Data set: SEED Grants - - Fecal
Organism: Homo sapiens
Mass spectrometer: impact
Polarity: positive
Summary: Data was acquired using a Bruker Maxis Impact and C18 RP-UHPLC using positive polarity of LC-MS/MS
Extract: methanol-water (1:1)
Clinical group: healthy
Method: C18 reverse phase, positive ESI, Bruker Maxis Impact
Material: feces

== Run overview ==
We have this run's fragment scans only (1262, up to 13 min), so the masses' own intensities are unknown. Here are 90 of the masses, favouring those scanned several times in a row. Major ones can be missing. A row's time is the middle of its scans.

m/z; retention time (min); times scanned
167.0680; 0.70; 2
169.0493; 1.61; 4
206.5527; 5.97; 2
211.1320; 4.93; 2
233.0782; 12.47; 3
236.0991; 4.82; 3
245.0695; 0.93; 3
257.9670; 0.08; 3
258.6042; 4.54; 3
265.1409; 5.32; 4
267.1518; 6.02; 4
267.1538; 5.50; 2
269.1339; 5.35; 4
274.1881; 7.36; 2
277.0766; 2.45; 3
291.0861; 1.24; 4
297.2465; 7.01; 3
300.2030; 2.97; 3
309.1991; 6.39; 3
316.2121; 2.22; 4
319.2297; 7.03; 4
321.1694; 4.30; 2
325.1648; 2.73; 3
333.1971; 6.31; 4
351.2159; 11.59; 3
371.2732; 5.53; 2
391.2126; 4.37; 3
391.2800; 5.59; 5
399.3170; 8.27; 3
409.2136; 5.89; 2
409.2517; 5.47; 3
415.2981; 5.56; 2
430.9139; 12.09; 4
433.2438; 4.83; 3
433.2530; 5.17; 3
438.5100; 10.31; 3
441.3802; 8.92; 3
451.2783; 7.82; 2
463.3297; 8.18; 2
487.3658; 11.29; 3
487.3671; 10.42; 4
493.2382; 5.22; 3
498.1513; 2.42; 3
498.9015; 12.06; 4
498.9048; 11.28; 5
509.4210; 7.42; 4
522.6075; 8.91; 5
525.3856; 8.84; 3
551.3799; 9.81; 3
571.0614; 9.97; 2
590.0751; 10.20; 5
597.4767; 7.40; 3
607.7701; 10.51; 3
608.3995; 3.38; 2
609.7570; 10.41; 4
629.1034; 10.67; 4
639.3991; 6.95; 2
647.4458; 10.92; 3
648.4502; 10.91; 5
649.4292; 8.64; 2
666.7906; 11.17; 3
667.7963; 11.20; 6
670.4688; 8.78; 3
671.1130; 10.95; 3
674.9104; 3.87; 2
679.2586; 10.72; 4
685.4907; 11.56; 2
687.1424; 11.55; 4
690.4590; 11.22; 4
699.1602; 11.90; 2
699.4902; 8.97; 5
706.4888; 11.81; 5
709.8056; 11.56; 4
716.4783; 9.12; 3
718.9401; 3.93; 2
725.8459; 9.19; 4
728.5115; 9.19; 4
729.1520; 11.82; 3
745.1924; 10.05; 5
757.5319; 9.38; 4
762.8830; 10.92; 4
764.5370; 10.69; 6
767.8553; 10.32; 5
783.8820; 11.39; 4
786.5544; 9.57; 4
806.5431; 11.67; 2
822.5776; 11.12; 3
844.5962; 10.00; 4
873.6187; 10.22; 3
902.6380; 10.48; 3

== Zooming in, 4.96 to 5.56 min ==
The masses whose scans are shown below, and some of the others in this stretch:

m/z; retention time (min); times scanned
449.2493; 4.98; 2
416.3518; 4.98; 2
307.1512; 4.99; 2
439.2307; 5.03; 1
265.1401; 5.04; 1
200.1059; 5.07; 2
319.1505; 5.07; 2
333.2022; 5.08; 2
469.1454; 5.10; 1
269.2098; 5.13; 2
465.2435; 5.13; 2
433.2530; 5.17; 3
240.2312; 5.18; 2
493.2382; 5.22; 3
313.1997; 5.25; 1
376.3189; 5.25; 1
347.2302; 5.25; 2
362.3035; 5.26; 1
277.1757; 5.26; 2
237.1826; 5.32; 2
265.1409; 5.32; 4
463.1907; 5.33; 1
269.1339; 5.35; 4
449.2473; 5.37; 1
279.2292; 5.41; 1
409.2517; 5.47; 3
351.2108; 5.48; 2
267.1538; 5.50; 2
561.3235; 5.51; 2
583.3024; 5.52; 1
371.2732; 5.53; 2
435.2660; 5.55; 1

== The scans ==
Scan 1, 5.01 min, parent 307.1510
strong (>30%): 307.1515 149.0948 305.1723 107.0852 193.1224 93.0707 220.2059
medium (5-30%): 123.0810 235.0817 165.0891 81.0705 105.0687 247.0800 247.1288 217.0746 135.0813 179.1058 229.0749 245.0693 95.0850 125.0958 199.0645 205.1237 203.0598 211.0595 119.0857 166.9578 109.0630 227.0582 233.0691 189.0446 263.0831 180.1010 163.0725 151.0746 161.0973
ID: Mass differences fit C2H4O2 to 247.1288. Small ions: 93.0707 C7H9+, 81.0705 C6H9+. Formula: undetermined. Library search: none.

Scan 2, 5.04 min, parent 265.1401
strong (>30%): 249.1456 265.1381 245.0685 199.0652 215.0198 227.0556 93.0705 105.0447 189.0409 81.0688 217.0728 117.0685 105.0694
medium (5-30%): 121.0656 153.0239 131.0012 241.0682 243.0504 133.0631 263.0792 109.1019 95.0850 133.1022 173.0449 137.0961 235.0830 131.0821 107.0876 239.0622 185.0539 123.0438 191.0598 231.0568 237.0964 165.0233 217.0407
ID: Small ions: 109.1019 C8H13+, 107.0876 C8H11+, 93.0705 C7H9+. Formula: undetermined. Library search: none.

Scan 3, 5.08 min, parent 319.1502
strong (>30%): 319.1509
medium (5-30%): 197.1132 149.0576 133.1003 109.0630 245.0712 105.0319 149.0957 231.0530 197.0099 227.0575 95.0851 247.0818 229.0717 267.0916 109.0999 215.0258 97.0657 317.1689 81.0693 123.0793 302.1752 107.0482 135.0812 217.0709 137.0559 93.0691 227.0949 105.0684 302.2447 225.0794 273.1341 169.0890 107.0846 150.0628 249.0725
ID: Best ion formula, uncertain: C16H24NaO5+. The call may need more than this one scan. (p = 0.52).
Peak assignments:
- 97.0657 C6H9O+
- 109.0630 C5H10NaO+
- 135.0812 C9H11O+
- 137.0559 C6H10NaO2+
- 149.0576 C7H10NaO2+
- 197.1132 C9H18NaO3+
- 249.0725 C11H14NaO5+ (loss of C5H10)
- 319.1509 precursor
Possible structures for C16H24O5 [M+Na]+ (probability):
- 2-[2-(2-propoxyethoxy)ethoxy]ethyl benzoate, CCCOCCOCCOCCOC(=O)c1ccccc1 (in silico) (0.07)
- 2-[2-(2-propan-2-yloxyethoxy)ethoxy]ethyl benzoate, CC(C)OCCOCCOCCOC(=O)c1ccccc1 (0.06)
- other (0.87)

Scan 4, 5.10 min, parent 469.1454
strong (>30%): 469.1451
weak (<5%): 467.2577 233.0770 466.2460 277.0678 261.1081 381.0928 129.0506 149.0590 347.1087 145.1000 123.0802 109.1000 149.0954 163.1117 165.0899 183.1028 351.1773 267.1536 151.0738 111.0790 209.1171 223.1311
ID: Likely formula C23H26O9 ([M+Na]+, ion C23H26NaO9+). (p = 0.81). Class: Benzene and substituted derivatives. A better scan would help confirm this.
Peak assignments:
- 129.0506 C4H10NaO3+
- 163.1117 C11H15O+
- 183.1028 C10H15O3+
- 233.0770 C11H14NaO4+
- 261.1081 C13H18NaO4+
- 277.0678 C12H14NaO6+
- 347.1087 C16H20NaO7+
- 381.0928 C19H18NaO7+ (loss of C4H8O2)
- 469.1451 precursor
Possible structures for C23H26O9 [M+Na]+ (probability):
- O=C(OCCOCCOC(=O)c1ccccc1C(=O)OCCOCCO)c1ccccc1 (in silico) (0.18)
- other (0.82)

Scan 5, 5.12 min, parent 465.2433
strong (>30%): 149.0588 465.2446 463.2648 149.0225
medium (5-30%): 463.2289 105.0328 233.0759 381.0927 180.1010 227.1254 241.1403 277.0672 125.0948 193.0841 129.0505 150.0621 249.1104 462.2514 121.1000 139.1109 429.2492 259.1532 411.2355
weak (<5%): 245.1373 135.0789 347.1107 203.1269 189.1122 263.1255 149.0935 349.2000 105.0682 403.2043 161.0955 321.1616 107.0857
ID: Best ion formula, uncertain: C23H38NaO8+. (p = 0.68).
Peak assignments:
- 203.1269 C10H19O4+
- 227.1254 C10H20NaO4+
- 241.1403 C11H22NaO4+
- 277.0672 C12H14NaO6+
- 465.2446 precursor
Possible structures for C23H38O8 [M+Na]+ (probability):
- CCCCOCCOCCOCCOCCOCCOCCOC(=O)c1ccccc1 (0.48)
- other (0.52)

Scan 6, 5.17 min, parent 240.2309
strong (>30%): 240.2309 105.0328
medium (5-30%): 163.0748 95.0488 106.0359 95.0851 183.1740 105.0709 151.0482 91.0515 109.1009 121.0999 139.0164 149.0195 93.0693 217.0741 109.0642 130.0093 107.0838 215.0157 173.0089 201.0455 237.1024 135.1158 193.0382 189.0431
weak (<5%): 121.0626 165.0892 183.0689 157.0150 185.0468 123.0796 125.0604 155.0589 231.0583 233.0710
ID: Best ion formula, uncertain: C15H30NO+. A better scan would help confirm this.

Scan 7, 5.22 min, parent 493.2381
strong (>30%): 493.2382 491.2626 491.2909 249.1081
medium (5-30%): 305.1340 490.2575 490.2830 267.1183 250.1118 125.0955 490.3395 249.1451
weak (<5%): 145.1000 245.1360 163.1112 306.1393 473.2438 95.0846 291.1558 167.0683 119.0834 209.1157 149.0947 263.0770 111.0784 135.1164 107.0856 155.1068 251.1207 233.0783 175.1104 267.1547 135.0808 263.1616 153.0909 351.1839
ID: Best ion formula, uncertain: C24H38NaO9+. Another ion of the same compound would help confirm this.

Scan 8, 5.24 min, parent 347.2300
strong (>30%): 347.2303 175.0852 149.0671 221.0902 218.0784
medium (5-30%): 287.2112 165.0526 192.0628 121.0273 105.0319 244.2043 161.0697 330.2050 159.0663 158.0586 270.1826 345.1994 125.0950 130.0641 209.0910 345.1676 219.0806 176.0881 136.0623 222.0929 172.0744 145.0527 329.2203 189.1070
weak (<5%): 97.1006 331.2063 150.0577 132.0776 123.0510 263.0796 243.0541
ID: Composition C20H31N2O3+; not identified further. A better scan would help confirm this. (p = 0.92).
Peak assignments:
- 97.1006 C7H13+
- 105.0319 C7H5O+
- 121.0273 C7H5O2+
- 125.0950 C8H13O+
- 130.0641 C9H8N+
- 158.0586 C10H8NO+
- 161.0697 C9H9N2O+
- 172.0744 C11H10NO+
- 175.0852 C10H11N2O+
- 209.0910 C10H13N2O3+
- 221.0902 C11H13N2O3+
- 270.1826 C18H24NO+ (loss of C2H7NO2)
- 287.2112 C18H27N2O+ (loss of C2H4O2)
- 329.2203 C20H29N2O2+ (loss of H2O)
- 330.2050 C20H28NO3+ (loss of NH3)
- 347.2303 precursor

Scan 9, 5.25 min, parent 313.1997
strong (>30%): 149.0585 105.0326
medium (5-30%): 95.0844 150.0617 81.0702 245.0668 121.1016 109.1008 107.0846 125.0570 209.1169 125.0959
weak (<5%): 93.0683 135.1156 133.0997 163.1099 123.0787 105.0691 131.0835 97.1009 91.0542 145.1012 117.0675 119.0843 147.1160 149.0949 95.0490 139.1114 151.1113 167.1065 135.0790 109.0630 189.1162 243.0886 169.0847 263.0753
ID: Best ion formula, uncertain: C17H29O5+. A better scan would help confirm this. (p = 0.75).
Peak assignments:
- 81.0702 C6H9+
- 93.0683 C7H9+
- 95.0844 C7H11+
- 105.0326 C7H5O+
- 107.0846 C8H11+
- 109.1008 C8H13+
- 121.1016 C9H13+
- 125.0959 C8H13O+
- 133.0997 C10H13+
- 135.1156 C10H15+
- 149.0585 C9H9O2+
- 209.1169 C12H17O3+

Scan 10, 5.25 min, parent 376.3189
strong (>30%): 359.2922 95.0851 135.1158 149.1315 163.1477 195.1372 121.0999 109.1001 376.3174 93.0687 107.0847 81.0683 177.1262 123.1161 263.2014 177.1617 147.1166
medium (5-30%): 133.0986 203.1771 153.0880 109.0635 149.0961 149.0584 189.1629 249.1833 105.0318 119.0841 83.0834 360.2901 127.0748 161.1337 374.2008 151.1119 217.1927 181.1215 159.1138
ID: Likely formula C24H41NO2 ([M+H]+, ion C24H42NO2+). (p = 0.85). Class: Steroids and steroid derivatives.
Peak assignments:
- 81.0683 C6H9+
- 93.0687 C7H9+
- 95.0851 C7H11+
- 107.0847 C8H11+
- 109.0635 C7H9O+
- 109.1001 C8H13+
- 119.0841 C9H11+
- 121.0999 C9H13+
- 123.1161 C9H15+
- 127.0748 C7H11O2+
- 135.1158 C10H15+
- 147.1166 C11H15+
- 149.0584 C9H9O2+
- 149.0961 C10H13O+
- 149.1315 C11H17+
- 151.1119 C10H15O+
- 161.1337 C12H17+
- 163.1477 C12H19+
- 177.1262 C12H17O+
- 181.1215 C11H17O2+
- 189.1629 C14H21+
- 195.1372 C12H19O2+
- 249.1833 C16H25O2+
- 263.2014 C17H27O2+
- 359.2922 C24H39O2+ (loss of NH3)
- 360.2901 C23H38NO2+ (loss of CH4)
- 376.3174 precursor
Possible structures for C24H41NO2 [M+H]+ (probability):
- CC(CCC(=O)O)C1CCC2C3CCC4CC(N)CCC4(C)C3CCC12C (in silico) (0.11)
- CC(CCC(=O)O)C1C(N)CC2C3CCC4CCCCC4(C)C3CCC21C (0.04)
- CC(C(N)CC(=O)O)C1CCC2C3CCC4CCCCC4(C)C3CCC12C (0.03)
- CC(CCC(=O)ON)C1CCC2C3CCC4CCCCC4(C)C3CCC12C (0.03)
- other (0.79)

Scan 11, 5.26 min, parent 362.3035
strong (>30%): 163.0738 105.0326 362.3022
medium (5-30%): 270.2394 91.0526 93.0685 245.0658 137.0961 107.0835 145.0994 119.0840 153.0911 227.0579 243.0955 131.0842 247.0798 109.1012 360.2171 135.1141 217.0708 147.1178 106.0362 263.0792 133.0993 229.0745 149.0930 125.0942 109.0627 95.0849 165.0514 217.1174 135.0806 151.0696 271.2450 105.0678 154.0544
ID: Likely formula C23H40NO2 ([M]+, ion C23H40NO2+). A better scan would help confirm this. (p = 0.77).
Peak assignments:
- 91.0526 C7H7+
- 93.0685 C7H9+
- 95.0849 C7H11+
- 105.0326 C7H5O+
- 109.1012 C8H13+
- 119.0840 C9H11+
- 131.0842 C10H11+
- 135.0806 C9H11O+
- 137.0961 C9H13O+
- 147.1178 C11H15+
- 153.0911 C9H13O2+
- 163.0738 C10H11O2+
- 362.3022 precursor
Possible structures for C23H40NO2 [M]+ (probability):
- C[N+](C)(CCCCCCCCCCCCCC(=O)O)Cc1ccccc1 (0.42)
- other (0.58)

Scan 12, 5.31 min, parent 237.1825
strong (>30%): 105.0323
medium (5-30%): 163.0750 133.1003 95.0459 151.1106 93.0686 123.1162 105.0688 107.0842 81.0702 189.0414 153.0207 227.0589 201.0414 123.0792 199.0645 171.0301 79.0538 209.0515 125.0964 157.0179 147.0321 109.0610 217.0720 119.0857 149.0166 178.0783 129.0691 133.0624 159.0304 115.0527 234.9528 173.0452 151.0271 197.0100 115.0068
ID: Best ion formula, uncertain: C15H25O2+. A better scan would help confirm this. (p = 0.82).
Peak assignments:
- 79.0538 C6H7+
- 81.0702 C6H9+
- 93.0686 C7H9+
- 105.0323 C7H5O+
- 105.0688 C8H9+
- 107.0842 C8H11+
- 115.0527 C9H7+
- 119.0857 C9H11+
- 123.0792 C8H11O+
- 123.1162 C9H15+
- 125.0964 C8H13O+
- 129.0691 C10H9+
- 133.1003 C10H13+
- 151.1106 C10H15O+ (loss of C5H10O)

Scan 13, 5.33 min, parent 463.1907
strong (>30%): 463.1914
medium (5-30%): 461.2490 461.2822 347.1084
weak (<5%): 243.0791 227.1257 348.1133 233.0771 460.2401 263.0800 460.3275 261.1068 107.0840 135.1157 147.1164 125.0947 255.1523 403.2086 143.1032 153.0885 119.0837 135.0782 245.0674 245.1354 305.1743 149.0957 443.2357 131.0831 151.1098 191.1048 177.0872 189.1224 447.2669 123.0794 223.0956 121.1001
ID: Best ion formula, uncertain: C22H32NaO9+. A better scan would help confirm this.

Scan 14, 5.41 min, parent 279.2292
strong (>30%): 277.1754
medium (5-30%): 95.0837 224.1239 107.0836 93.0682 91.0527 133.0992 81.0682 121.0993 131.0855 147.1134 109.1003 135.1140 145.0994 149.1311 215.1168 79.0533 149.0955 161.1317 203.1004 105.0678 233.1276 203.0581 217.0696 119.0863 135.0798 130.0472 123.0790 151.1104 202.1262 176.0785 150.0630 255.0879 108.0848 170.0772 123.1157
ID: Composition C18H31O2+; not identified further. A better scan would help confirm this. Some main peaks are unassigned, so the spectrum may be mixed.

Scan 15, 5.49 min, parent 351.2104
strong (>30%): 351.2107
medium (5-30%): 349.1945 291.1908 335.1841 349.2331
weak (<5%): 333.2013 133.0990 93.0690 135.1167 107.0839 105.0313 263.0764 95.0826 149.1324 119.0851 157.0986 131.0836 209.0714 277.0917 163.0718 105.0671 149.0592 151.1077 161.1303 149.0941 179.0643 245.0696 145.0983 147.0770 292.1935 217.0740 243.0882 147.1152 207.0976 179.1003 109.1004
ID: Mass differences fit H2O to 333.2013, C2H4O2 to 291.1908. Formula candidates: C15H31N2O7+ 0.13. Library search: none.

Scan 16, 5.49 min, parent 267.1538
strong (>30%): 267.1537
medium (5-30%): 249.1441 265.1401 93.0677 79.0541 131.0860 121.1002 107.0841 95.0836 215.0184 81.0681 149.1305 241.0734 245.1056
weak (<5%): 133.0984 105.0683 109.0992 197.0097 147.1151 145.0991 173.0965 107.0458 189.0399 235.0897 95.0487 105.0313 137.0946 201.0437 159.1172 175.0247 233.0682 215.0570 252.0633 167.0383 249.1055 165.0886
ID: Mass differences fit H2O to 249.1441. Formula candidates: C10H23N2O6+ 0.10. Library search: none.

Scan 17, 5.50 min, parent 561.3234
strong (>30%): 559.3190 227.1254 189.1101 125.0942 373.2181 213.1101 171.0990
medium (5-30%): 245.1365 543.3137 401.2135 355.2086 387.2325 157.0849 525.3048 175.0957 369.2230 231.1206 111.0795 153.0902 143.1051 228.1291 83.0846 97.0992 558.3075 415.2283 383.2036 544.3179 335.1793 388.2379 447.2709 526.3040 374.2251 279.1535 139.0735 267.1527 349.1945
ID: Best ion formula, uncertain: C28H49O11+. A better scan would help confirm this.

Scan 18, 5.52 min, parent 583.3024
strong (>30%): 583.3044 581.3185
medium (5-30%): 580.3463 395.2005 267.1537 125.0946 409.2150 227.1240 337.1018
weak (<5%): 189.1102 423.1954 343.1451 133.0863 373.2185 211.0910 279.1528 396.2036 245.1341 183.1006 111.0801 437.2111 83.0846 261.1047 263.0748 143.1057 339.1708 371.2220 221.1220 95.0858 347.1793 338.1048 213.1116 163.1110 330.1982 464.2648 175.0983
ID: Best ion formula, uncertain: C28H48NaO11+. Another ion of the same compound would help confirm this.

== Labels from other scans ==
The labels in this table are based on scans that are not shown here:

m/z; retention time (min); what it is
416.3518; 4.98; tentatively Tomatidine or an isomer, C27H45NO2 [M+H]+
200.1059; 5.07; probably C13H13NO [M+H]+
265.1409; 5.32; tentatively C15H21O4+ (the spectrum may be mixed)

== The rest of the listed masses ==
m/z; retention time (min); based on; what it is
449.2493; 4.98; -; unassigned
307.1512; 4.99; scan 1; unassigned
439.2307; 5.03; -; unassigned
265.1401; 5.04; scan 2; unassigned
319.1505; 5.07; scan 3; tentatively C16H24NaO5+
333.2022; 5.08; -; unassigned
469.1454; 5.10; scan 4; probably C23H26O9 [M+Na]+
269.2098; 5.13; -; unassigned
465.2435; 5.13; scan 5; tentatively C23H38NaO8+
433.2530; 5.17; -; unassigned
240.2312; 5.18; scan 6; tentatively C15H30NO+
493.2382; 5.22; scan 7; tentatively C24H38NaO9+
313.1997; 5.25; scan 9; tentatively C17H29O5+
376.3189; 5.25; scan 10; probably C24H41NO2 [M+H]+
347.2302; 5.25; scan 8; probably C20H31N2O3+
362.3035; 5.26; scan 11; probably C23H40NO2 [M]+
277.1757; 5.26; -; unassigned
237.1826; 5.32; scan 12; tentatively C15H25O2+
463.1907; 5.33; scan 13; tentatively C22H32NaO9+
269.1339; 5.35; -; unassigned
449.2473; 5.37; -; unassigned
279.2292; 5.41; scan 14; probably C18H31O2+ (the spectrum may be mixed)
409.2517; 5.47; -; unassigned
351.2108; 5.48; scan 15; unassigned
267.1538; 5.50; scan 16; unassigned
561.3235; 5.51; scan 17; tentatively C28H49O11+
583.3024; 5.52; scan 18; tentatively C28H48NaO11+
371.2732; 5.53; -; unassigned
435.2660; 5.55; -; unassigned